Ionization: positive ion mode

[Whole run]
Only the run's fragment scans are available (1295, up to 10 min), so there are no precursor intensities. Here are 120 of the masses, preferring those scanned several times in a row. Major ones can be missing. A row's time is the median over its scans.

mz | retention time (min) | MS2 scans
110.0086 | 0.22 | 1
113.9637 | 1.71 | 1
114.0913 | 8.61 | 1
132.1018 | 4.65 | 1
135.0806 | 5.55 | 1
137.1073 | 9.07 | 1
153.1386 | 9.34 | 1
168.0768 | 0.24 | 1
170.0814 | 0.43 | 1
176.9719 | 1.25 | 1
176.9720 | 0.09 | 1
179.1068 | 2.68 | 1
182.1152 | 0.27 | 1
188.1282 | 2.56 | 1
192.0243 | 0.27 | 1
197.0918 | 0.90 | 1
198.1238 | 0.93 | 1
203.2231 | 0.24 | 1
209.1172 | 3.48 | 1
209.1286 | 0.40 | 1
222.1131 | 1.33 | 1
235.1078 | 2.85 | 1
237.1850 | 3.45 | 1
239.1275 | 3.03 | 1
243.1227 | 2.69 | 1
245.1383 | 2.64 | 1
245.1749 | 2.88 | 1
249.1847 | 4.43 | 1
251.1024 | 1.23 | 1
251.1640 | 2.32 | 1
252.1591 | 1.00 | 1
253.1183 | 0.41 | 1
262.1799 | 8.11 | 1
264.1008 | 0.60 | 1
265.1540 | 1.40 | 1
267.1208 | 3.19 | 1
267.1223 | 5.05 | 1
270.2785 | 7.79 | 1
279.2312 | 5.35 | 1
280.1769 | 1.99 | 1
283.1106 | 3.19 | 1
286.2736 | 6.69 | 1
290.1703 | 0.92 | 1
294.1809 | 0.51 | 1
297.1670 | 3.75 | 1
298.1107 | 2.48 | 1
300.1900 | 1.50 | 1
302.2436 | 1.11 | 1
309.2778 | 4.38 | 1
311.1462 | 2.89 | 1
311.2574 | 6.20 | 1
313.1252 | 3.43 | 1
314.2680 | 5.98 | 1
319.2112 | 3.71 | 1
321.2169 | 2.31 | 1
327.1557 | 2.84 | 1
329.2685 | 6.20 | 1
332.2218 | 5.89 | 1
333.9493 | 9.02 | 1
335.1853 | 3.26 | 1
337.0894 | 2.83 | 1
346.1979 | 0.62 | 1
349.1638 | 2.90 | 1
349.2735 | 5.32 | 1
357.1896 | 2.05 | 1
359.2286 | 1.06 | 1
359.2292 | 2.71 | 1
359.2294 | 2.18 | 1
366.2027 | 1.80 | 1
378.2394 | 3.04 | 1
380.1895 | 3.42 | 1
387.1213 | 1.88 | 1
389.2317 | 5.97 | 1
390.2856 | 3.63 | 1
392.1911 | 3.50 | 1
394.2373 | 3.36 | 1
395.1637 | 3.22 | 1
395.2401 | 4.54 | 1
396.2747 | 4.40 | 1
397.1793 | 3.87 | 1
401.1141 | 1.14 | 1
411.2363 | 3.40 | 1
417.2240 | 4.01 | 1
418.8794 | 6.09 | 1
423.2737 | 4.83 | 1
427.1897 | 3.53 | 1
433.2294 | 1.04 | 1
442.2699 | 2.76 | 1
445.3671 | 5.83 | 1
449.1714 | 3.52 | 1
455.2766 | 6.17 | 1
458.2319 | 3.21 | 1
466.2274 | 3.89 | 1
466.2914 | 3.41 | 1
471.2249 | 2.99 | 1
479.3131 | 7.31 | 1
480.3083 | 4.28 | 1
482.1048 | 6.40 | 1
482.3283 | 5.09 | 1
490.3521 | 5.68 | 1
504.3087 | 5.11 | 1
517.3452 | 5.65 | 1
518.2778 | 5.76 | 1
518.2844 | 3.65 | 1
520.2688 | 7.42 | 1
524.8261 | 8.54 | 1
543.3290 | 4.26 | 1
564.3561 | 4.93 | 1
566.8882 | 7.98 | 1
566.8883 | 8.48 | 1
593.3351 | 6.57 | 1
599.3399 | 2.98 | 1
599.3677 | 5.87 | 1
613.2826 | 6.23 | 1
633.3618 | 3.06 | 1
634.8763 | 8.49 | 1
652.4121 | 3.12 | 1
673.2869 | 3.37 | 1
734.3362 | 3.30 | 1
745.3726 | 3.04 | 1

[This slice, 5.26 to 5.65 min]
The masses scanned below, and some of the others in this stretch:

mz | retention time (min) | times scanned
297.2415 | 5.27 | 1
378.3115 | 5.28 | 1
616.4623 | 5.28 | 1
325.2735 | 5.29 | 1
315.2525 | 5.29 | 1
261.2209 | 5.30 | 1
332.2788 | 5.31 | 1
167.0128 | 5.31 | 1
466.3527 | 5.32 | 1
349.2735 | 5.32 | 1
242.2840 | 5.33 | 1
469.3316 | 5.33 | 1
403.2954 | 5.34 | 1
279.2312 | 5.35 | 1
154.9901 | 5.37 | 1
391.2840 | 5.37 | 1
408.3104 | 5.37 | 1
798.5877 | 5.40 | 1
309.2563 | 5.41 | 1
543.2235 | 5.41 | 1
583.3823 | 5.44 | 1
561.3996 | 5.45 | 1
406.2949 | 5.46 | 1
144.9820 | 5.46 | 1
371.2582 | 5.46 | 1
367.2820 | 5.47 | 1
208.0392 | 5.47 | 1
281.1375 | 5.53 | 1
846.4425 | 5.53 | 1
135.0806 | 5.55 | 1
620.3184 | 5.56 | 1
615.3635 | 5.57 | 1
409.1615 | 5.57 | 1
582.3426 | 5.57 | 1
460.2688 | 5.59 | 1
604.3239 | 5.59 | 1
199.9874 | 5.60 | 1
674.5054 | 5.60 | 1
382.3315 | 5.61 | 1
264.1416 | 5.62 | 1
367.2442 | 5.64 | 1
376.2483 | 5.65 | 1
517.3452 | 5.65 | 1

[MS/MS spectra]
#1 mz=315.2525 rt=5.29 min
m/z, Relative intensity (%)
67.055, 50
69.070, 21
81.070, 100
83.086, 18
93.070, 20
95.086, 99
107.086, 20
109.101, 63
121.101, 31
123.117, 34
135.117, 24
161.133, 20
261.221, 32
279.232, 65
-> Likely formula C18H34O4 ([M+H]+, ion C18H35O4+).
Chance of each structure for C18H34O4 [M+H]+: 18-hydroxy-(9,10)-epoxy-octadecanoate, O=C(O)CCCCCCCC1OC1CCCCCCCCO, p=10%; not listed, p=90%
Fragment ions: 67.055 C5H7+; 69.070 C5H9+; 81.070 C6H9+; 83.086 C6H11+; 93.070 C7H9+; 95.086 C7H11+; 107.086 C8H11+; 109.101 C8H13+; 121.101 C9H13+; 123.117 C9H15+; 135.117 C10H15+; 161.133 C12H17+; 261.221 C18H29O+ (loss of 3 H2O); 279.232 C18H31O2+ (loss of 2 H2O)

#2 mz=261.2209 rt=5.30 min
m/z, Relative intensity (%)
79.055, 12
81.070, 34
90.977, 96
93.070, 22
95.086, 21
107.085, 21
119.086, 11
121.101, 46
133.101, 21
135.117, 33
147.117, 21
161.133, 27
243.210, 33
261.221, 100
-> Ion formula C18H29O+; adduct and structure open.
Fragment ions: 79.055 C6H7+; 81.070 C6H9+; 93.070 C7H9+; 95.086 C7H11+; 107.085 C8H11+; 119.086 C9H11+; 121.101 C9H13+; 133.101 C10H13+; 135.117 C10H15+; 147.117 C11H15+; 161.133 C12H17+; 243.210 C18H27+ (loss of H2O); 261.221 precursor

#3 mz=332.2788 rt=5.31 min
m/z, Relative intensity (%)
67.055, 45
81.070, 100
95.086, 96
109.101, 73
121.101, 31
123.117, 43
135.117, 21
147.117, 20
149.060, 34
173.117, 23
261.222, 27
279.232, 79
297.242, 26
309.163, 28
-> Elutes with scan 1, and the two masses fit one molecule, C18H34O4, as [M+H]+ there and [M+NH4]+ here. So this ion is probably C18H38NO4+.
Fragment ions: 67.055 C5H7+; 81.070 C6H9+; 95.086 C7H11+; 109.101 C8H13+; 121.101 C9H13+; 123.117 C9H15+; 135.117 C10H15+; 147.117 C11H15+; 173.117 C9H17O3+; 261.222 C18H29O+; 279.232 C18H31O2+ (loss of 2 H2O + NH3); 297.242 C18H33O3+ (loss of H2O + NH3)

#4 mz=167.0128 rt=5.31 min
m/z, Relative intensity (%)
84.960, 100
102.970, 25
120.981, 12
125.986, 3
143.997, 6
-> Reads as inorganic or metal-containing ion.

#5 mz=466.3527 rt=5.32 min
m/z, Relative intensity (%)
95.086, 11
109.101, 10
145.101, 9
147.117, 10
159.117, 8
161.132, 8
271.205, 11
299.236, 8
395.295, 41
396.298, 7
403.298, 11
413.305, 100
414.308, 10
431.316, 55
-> Level 3: related to the [M+NH4]+ ion of ChenoDeoxyCholic acid, CC(CCC(=O)O)C1CCC2C3C(O)CC4CC(O)CCC4(C)C3CCC12C, with +C3H4O (+56.0262 Da). That gives C27H44O5 ([M+NH4]+). The scaffold is a hypothesis.
Fragment ions: 95.086 C7H11+; 109.101 C8H13+; 145.101 C11H13+; 147.117 C11H15+; 159.117 C12H15+; 161.132 C12H17+; 395.295 C27H39O2+; 413.305 C27H41O3+ (loss of 2 H2O + NH3); 431.316 C27H43O4+ (loss of H2O + NH3)

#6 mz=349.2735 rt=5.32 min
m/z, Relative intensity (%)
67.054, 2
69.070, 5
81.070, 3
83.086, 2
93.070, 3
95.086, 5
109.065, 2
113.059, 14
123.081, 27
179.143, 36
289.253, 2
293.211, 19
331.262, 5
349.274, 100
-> Ion formula C22H37O3+; adduct and structure open.
Fragment ions: 67.054 C5H7+; 69.070 C5H9+; 81.070 C6H9+; 83.086 C6H11+; 93.070 C7H9+; 95.086 C7H11+; 109.065 C7H9O+; 113.059 C6H9O2+; 123.081 C8H11O+; 179.143 C12H19O+; 289.253 C20H33O+ (loss of C2H4O2); 293.211 C18H29O3+ (loss of C4H8); 349.274 precursor

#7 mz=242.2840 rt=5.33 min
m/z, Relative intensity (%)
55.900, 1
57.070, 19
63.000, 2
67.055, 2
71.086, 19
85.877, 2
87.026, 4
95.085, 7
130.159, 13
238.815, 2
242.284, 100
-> Ion formula C16H36N+; adduct and structure open. Class: Organonitrogen compounds.
Fragment ions: 57.070 C4H9+; 71.086 C5H11+; 130.159 C8H20N+; 242.284 precursor

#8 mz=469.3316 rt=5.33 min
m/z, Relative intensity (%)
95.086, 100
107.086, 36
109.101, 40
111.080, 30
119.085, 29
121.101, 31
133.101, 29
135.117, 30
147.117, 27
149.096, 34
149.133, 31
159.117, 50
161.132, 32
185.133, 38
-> Ion formula C30H45O4+; adduct and structure open. Class: Prenol lipids.
Fragment ions: 95.086 C7H11+; 107.086 C8H11+; 109.101 C8H13+; 111.080 C7H11O+; 119.085 C9H11+; 121.101 C9H13+; 133.101 C10H13+; 135.117 C10H15+; 147.117 C11H15+; 149.096 C10H13O+; 149.133 C11H17+; 159.117 C12H15+; 161.132 C12H17+; 185.133 C14H17+

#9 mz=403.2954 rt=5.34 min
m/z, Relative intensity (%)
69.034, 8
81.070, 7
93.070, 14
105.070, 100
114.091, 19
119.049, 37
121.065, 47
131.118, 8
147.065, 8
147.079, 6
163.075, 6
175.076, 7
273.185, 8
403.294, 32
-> Ion formula probably C24H39N2O3+. This ion alone may not settle the call.
Fragment ions: 69.034 C4H5O+; 81.070 C6H9+; 93.070 C7H9+; 105.070 C8H9+; 114.091 C6H12NO+; 119.049 C8H7O+; 121.065 C8H9O+; 131.118 C6H15N2O+; 163.075 C10H11O2+; 175.076 C11H11O2+; 273.185 C18H25O2+; 403.294 precursor

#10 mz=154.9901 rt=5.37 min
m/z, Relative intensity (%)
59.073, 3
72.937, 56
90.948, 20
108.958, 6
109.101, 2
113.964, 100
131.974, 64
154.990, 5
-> Reads as inorganic or metal-containing ion.

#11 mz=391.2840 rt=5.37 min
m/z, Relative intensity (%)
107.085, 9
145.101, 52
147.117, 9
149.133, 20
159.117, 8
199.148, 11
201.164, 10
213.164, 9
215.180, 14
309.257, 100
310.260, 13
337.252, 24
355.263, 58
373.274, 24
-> [M+H]+, C24H38O4, CC(CCC(=O)O)C1CCC2C3CCC4CC(O)CCC4(C)C3CC(=O)C12C, 12-Ketolithocholic acid [level 2]. (Lipids and lipid-like molecules / Steroids and steroid derivatives).
Fragment ions: 107.085 C8H11+; 145.101 C11H13+; 147.117 C11H15+; 149.133 C11H17+; 159.117 C12H15+; 199.148 C15H19+; 201.164 C15H21+; 213.164 C16H21+; 215.180 C16H23+; 309.257 C23H33+; 337.252 C24H33O+ (loss of 3 H2O); 355.263 C24H35O2+ (loss of 2 H2O); 373.274 C24H37O3+ (loss of H2O)

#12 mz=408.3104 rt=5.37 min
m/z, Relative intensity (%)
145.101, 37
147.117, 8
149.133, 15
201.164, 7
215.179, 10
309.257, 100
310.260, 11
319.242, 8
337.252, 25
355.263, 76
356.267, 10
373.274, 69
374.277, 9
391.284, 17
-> Tentative: 12-Ketolithocholic acid (C24H38O4, [M+NH4]+), CC(CCC(=O)O)C1CCC2C3CCC4CC(O)CCC4(C)C3CC(=O)C12C, or a close isomer. Compound class: Lipids and lipid-like molecules > Steroids and steroid derivatives.
Fragment ions: 145.101 C11H13+; 147.117 C11H15+; 149.133 C11H17+; 201.164 C15H21+; 215.179 C16H23+; 309.257 C23H33+; 337.252 C24H33O+; 355.263 C24H35O2+ (loss of 2 H2O + NH3); 373.274 C24H37O3+ (loss of H2O + NH3); 391.284 C24H39O4+ (loss of NH3)

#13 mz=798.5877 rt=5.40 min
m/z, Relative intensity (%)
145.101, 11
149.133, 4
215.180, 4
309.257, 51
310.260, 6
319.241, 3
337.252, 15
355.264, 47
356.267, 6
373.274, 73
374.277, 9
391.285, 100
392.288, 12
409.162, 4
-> Appears at about the same time as scan 12, and together they fit one molecule, C24H38O4, as [M+NH4]+ there and [2M+NH4]+ here. Likely 12-Ketolithocholic acid, CC(CCC(=O)O)C1CCC2C3CCC4CC(O)CCC4(C)C3CC(=O)C12C or a close isomer (C24H38O4, [2M+NH4]+). Class: Steroids and steroid derivatives. This ion alone may not settle the call.
Fragment ions: 145.101 C11H13+; 309.257 C23H33+; 337.252 C24H33O+; 355.264 C24H35O2+; 373.274 C24H37O3+; 391.285 C24H39O4+

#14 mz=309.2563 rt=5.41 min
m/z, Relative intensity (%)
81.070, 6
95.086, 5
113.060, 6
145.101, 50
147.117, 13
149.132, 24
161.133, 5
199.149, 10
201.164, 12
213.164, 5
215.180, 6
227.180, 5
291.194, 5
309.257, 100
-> Ion formula C23H33+; adduct and structure open. May be an in-source fragment.
Fragment ions: 81.070 C6H9+; 95.086 C7H11+; 145.101 C11H13+; 147.117 C11H15+; 149.132 C11H17+; 161.133 C12H17+; 199.149 C15H19+; 201.164 C15H21+; 213.164 C16H21+ (loss of C7H12); 215.180 C16H23+ (loss of C7H10); 227.180 C17H23+ (loss of C6H10); 309.257 precursor

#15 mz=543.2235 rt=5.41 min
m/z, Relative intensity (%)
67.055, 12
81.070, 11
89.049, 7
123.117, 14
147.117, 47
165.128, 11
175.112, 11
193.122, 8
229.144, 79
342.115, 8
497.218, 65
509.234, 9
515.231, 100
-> Candidate ion formulas, none certain: C30H31N4O6+ 0.35. Mass differences fit CO to 515.231, CH2O2 to 497.218. Small ions: 165.128 C11H17O+, 147.117 C11H15+, 123.117 C9H15+, 81.070 C6H9+, 67.055 C5H7+.

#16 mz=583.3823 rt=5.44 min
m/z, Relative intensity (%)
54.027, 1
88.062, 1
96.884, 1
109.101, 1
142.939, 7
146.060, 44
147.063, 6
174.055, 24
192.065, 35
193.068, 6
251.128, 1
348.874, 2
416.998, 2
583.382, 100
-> Ion formula C30H56NaO9+; adduct and structure open. This ion alone may not settle the call. Some main peaks are unassigned, so the spectrum may be mixed.

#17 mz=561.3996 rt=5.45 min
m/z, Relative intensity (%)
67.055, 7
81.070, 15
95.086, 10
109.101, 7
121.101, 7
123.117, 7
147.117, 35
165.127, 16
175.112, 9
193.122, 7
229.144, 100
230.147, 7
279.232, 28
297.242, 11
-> Ion formula C30H57O9+; adduct and structure open.
Fragment ions: 67.055 C5H7+; 81.070 C6H9+; 95.086 C7H11+; 109.101 C8H13+; 121.101 C9H13+; 123.117 C9H15+; 147.117 C11H15+; 165.127 C11H17O+; 175.112 C12H15O+; 193.122 C12H17O2+; 229.144 C12H21O4+; 279.232 C18H31O2+; 297.242 C18H33O3+

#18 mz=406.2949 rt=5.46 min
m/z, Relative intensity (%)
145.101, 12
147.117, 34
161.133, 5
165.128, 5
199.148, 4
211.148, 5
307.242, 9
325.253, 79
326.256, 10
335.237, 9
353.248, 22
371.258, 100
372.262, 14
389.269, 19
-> Ion formula C24H40NO4+; adduct and structure open. Class: Steroids and steroid derivatives.
Fragment ions: 145.101 C11H13+; 147.117 C11H15+; 161.133 C12H17+; 165.128 C11H17O+; 199.148 C15H19+; 211.148 C16H19+; 307.242 C23H31+; 325.253 C23H33O+; 335.237 C24H31O+; 353.248 C24H33O2+ (loss of 2 H2O + NH3); 371.258 C24H35O3+ (loss of H2O + NH3); 389.269 C24H37O4+ (loss of NH3)

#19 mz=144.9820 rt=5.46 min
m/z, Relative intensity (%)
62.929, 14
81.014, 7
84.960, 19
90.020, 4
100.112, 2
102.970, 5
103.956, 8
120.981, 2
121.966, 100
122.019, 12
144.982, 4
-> Reads as inorganic or metal-containing ion.

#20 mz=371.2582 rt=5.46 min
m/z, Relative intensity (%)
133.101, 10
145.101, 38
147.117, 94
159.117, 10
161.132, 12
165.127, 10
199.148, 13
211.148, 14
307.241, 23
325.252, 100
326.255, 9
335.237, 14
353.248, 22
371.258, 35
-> Ion formula C24H35O3+; adduct and structure open. Class: Steroids and steroid derivatives.
Fragment ions: 133.101 C10H13+; 145.101 C11H13+; 147.117 C11H15+; 159.117 C12H15+; 161.132 C12H17+; 165.127 C11H17O+; 199.148 C15H19+; 211.148 C16H19+; 307.241 C23H31+ (loss of CH2O2 + H2O); 325.252 C23H33O+ (loss of CH2O2); 335.237 C24H31O+ (loss of 2 H2O); 353.248 C24H33O2+ (loss of H2O); 371.258 precursor

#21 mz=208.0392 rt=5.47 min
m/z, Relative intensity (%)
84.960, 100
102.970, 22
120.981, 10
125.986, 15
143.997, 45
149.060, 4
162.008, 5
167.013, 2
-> Likely calcium adduct ion: CaC7H10N3O2+.

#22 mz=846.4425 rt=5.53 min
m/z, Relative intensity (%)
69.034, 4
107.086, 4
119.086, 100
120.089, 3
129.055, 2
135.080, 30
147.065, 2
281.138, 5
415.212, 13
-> Likely formula C24H30O6 ([2M+NH4]+, ion C48H64NO12+). This ion alone may not settle the call.
Fragment ions: 69.034 C4H5O+; 119.086 C9H11+; 135.080 C9H11O+; 281.138 C15H21O5+; 415.212 C24H31O6+

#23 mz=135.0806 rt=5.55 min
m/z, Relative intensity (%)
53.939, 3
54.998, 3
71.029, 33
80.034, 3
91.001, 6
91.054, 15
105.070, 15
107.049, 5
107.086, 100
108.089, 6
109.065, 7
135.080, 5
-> Likely formula C9H10O ([M+H]+, ion C9H11O+). Class: Benzene and substituted derivatives.
Chance of each structure for C9H10O [M+H]+: 2,4-Dimethylbenzaldehyde, Cc1ccc(C=O)c(C)c1, p=11%; 3,4-Dimethylbenzaldehyde, Cc1ccc(C=O)cc1C, p=9%; 3,5-Dimethylbenzaldehyde, Cc1cc(C)cc(C=O)c1, p=5%; 2,3-Dimethylbenzaldehyde, Cc1cccc(C=O)c1C, p=4%; not listed, p=71%
Fragment ions: 91.054 C7H7+ (loss of C2H4O); 105.070 C8H9+ (loss of CH2O); 107.049 C7H7O+ (loss of C2H4); 107.086 C8H11+ (loss of CO); 109.065 C7H9O+ (loss of C2H2); 135.080 precursor

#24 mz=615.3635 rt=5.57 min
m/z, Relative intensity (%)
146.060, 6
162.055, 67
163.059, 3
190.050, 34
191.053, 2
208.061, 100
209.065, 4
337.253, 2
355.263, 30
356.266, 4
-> Ion formula probably C34H51N2O8+. Class: Steroids and steroid derivatives.
Fragment ions: 146.060 C9H8NO+; 162.055 C9H8NO2+; 190.050 C10H8NO3+; 208.061 C10H10NO4+; 355.263 C24H35O2+

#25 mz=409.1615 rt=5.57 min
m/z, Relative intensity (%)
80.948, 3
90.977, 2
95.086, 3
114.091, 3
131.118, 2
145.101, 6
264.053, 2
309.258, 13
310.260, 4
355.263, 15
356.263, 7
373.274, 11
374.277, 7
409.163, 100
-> Ion formula C22H26NaO6+; adduct and structure open. This ion alone may not settle the call.

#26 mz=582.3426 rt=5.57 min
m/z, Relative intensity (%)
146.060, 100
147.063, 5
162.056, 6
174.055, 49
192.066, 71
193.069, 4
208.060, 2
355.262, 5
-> Likely formula C34H47NO7 ([M+H]+, ion C34H48NO7+). Class: Steroids and steroid derivatives.
Chance of each structure for C34H47NO7 [M+H]+: CC(CCC(=O)O)C1CCC2C3C(O)CC4CC(OC(=O)CC5C(=O)Nc6ccccc65)CCC4(C)C3CC(O)C12C (in silico), p=17%; not listed, p=83%
Fragment ions: 146.060 C9H8NO+; 162.056 C9H8NO2+; 174.055 C10H8NO2+; 192.066 C10H10NO3+; 355.262 C24H35O2+

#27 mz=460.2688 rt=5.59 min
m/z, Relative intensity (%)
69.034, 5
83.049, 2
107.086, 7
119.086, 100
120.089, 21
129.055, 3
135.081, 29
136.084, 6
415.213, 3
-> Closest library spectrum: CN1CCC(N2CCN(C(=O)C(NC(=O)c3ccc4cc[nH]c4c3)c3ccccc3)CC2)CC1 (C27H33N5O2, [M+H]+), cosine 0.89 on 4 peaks; too weak to name it. Small ions: 135.081 C9H11O+, 119.086 C9H11+, 107.086 C8H11+.

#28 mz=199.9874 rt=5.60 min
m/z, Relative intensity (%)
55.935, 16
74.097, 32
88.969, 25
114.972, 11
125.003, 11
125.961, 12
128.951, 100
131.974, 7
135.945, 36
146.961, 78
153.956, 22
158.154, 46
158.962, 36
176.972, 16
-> Reads as inorganic or metal-containing ion.

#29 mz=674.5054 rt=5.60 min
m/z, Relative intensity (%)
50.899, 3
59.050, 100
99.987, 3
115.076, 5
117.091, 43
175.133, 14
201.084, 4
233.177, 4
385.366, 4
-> Likely PPG (11), CC(O)COC(C)COC(C)COC(C)COC(C)COC(C)COC(C)COC(C)COC(C)COC(C)COC(C)CO (C33H68O12, [M+NH4]+). Class: Organooxygen compounds.
Chance of each structure for C33H68O12 [M+NH4]+: PPG (11), CC(O)COC(C)COC(C)COC(C)COC(C)COC(C)COC(C)COC(C)COC(C)COC(C)COC(C)CO, p=82%; not listed, p=18%
Fragment ions: 59.050 C3H7O+; 115.076 C6H11O2+; 117.091 C6H13O2+; 175.133 C9H19O3+

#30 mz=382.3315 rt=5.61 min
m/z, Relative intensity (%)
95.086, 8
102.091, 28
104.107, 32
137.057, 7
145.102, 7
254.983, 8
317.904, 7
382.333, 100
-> Ion formula C23H44NO3+; adduct and structure open.
Fragment ions: 95.086 C7H11+; 102.091 C5H12NO+; 104.107 C5H14NO+; 145.102 C11H13+; 382.333 precursor

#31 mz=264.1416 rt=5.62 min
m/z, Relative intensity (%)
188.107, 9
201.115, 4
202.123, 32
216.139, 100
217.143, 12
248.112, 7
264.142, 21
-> Candidate ion formulas, none certain: C15H22NOS+ 0.83. The first would be C15H21NOS as [M+H]+. Under C15H22NOS+: peaks explained: 216.139 C14H18NO+, 202.123 C13H16NO+, 188.107 C12H14NO+. Mass differences fit CH4S to 216.139.

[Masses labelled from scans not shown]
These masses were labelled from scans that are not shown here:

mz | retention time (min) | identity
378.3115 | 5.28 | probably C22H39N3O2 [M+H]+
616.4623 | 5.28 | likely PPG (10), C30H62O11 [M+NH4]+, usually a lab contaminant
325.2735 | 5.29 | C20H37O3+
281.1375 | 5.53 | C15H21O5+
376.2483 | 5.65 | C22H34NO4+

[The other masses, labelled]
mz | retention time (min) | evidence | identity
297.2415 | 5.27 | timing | probably [M+H-H2O]+ of the molecule that gives 315.2525 (C18H34O4)
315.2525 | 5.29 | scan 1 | probably C18H34O4 [M+H]+
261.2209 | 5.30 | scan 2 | C18H29O+
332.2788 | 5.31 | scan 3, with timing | probably [M+NH4]+ of the molecule that gives 315.2525 (C18H34O4)
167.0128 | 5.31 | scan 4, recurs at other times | probably an inorganic or metal-containing ion (perhaps background, or a peak's tail)
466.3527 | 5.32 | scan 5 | probably C27H44O5 [M+NH4]+
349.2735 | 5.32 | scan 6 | C22H37O3+
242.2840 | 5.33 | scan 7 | C16H36N+
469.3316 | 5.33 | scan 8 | C30H45O4+
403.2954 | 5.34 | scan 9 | tentatively C24H39N2O3+
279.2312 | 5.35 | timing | probably [M+H-2H2O]+ of the molecule that gives 315.2525 (C18H34O4)
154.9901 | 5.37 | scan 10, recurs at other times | probably an inorganic or metal-containing ion (perhaps background, or a peak's tail)
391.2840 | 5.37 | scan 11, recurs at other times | putatively 12-Ketolithocholic acid, C24H38O4 [M+H]+ (perhaps background, or a peak's tail)
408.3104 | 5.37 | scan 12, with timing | probably [M+NH4]+ of the molecule that gives 798.5877 (likely 12-Ketolithocholic acid or an isomer)
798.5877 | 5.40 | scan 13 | likely 12-Ketolithocholic acid or an isomer, C24H38O4 [2M+NH4]+
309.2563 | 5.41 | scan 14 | probably C23H33+
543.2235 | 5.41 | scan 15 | no label
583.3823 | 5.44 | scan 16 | probably C30H56NaO9+ (the spectrum may be mixed)
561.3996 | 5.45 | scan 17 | C30H57O9+
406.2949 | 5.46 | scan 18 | C24H40NO4+
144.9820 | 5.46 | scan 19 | probably an inorganic or metal-containing ion
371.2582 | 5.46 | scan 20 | C24H35O3+
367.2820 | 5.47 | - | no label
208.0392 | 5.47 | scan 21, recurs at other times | probably a calcium adduct ion (perhaps background, or a peak's tail)
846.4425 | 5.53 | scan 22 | probably C24H30O6 [2M+NH4]+
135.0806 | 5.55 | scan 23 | probably C9H10O [M+H]+
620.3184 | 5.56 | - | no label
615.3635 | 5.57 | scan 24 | tentatively C34H51N2O8+
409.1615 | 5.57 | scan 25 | probably C22H26NaO6+
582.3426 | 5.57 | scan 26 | probably C34H47NO7 [M+H]+
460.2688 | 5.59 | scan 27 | no label
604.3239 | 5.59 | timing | probably [M+Na]+ of the molecule that gives 582.3426 (C34H47NO7)
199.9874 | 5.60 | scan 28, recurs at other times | probably an inorganic or metal-containing ion (perhaps background, or a peak's tail)
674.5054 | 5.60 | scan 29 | likely PPG (11), C33H68O12 [M+NH4]+, usually a lab contaminant
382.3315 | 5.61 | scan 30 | C23H44NO3+
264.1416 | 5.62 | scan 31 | no label
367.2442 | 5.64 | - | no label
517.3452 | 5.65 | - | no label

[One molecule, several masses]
- At 5.29 min, 4 masses probably come from one molecule, C18H34O4: 315.2525 [M+H]+, 332.2788 [M+NH4]+, 297.2415 [M+H-H2O]+ and 279.2312 [M+H-2H2O]+.
- At 5.40 min, 2 masses probably come from one molecule, likely 12-Ketolithocholic acid or an isomer (C24H38O4): 798.5877 [2M+NH4]+ and 408.3104 [M+NH4]+.
- At 5.57 min, 2 masses probably come from one molecule, C34H47NO7: 582.3426 [M+H]+ and 604.3239 [M+Na]+.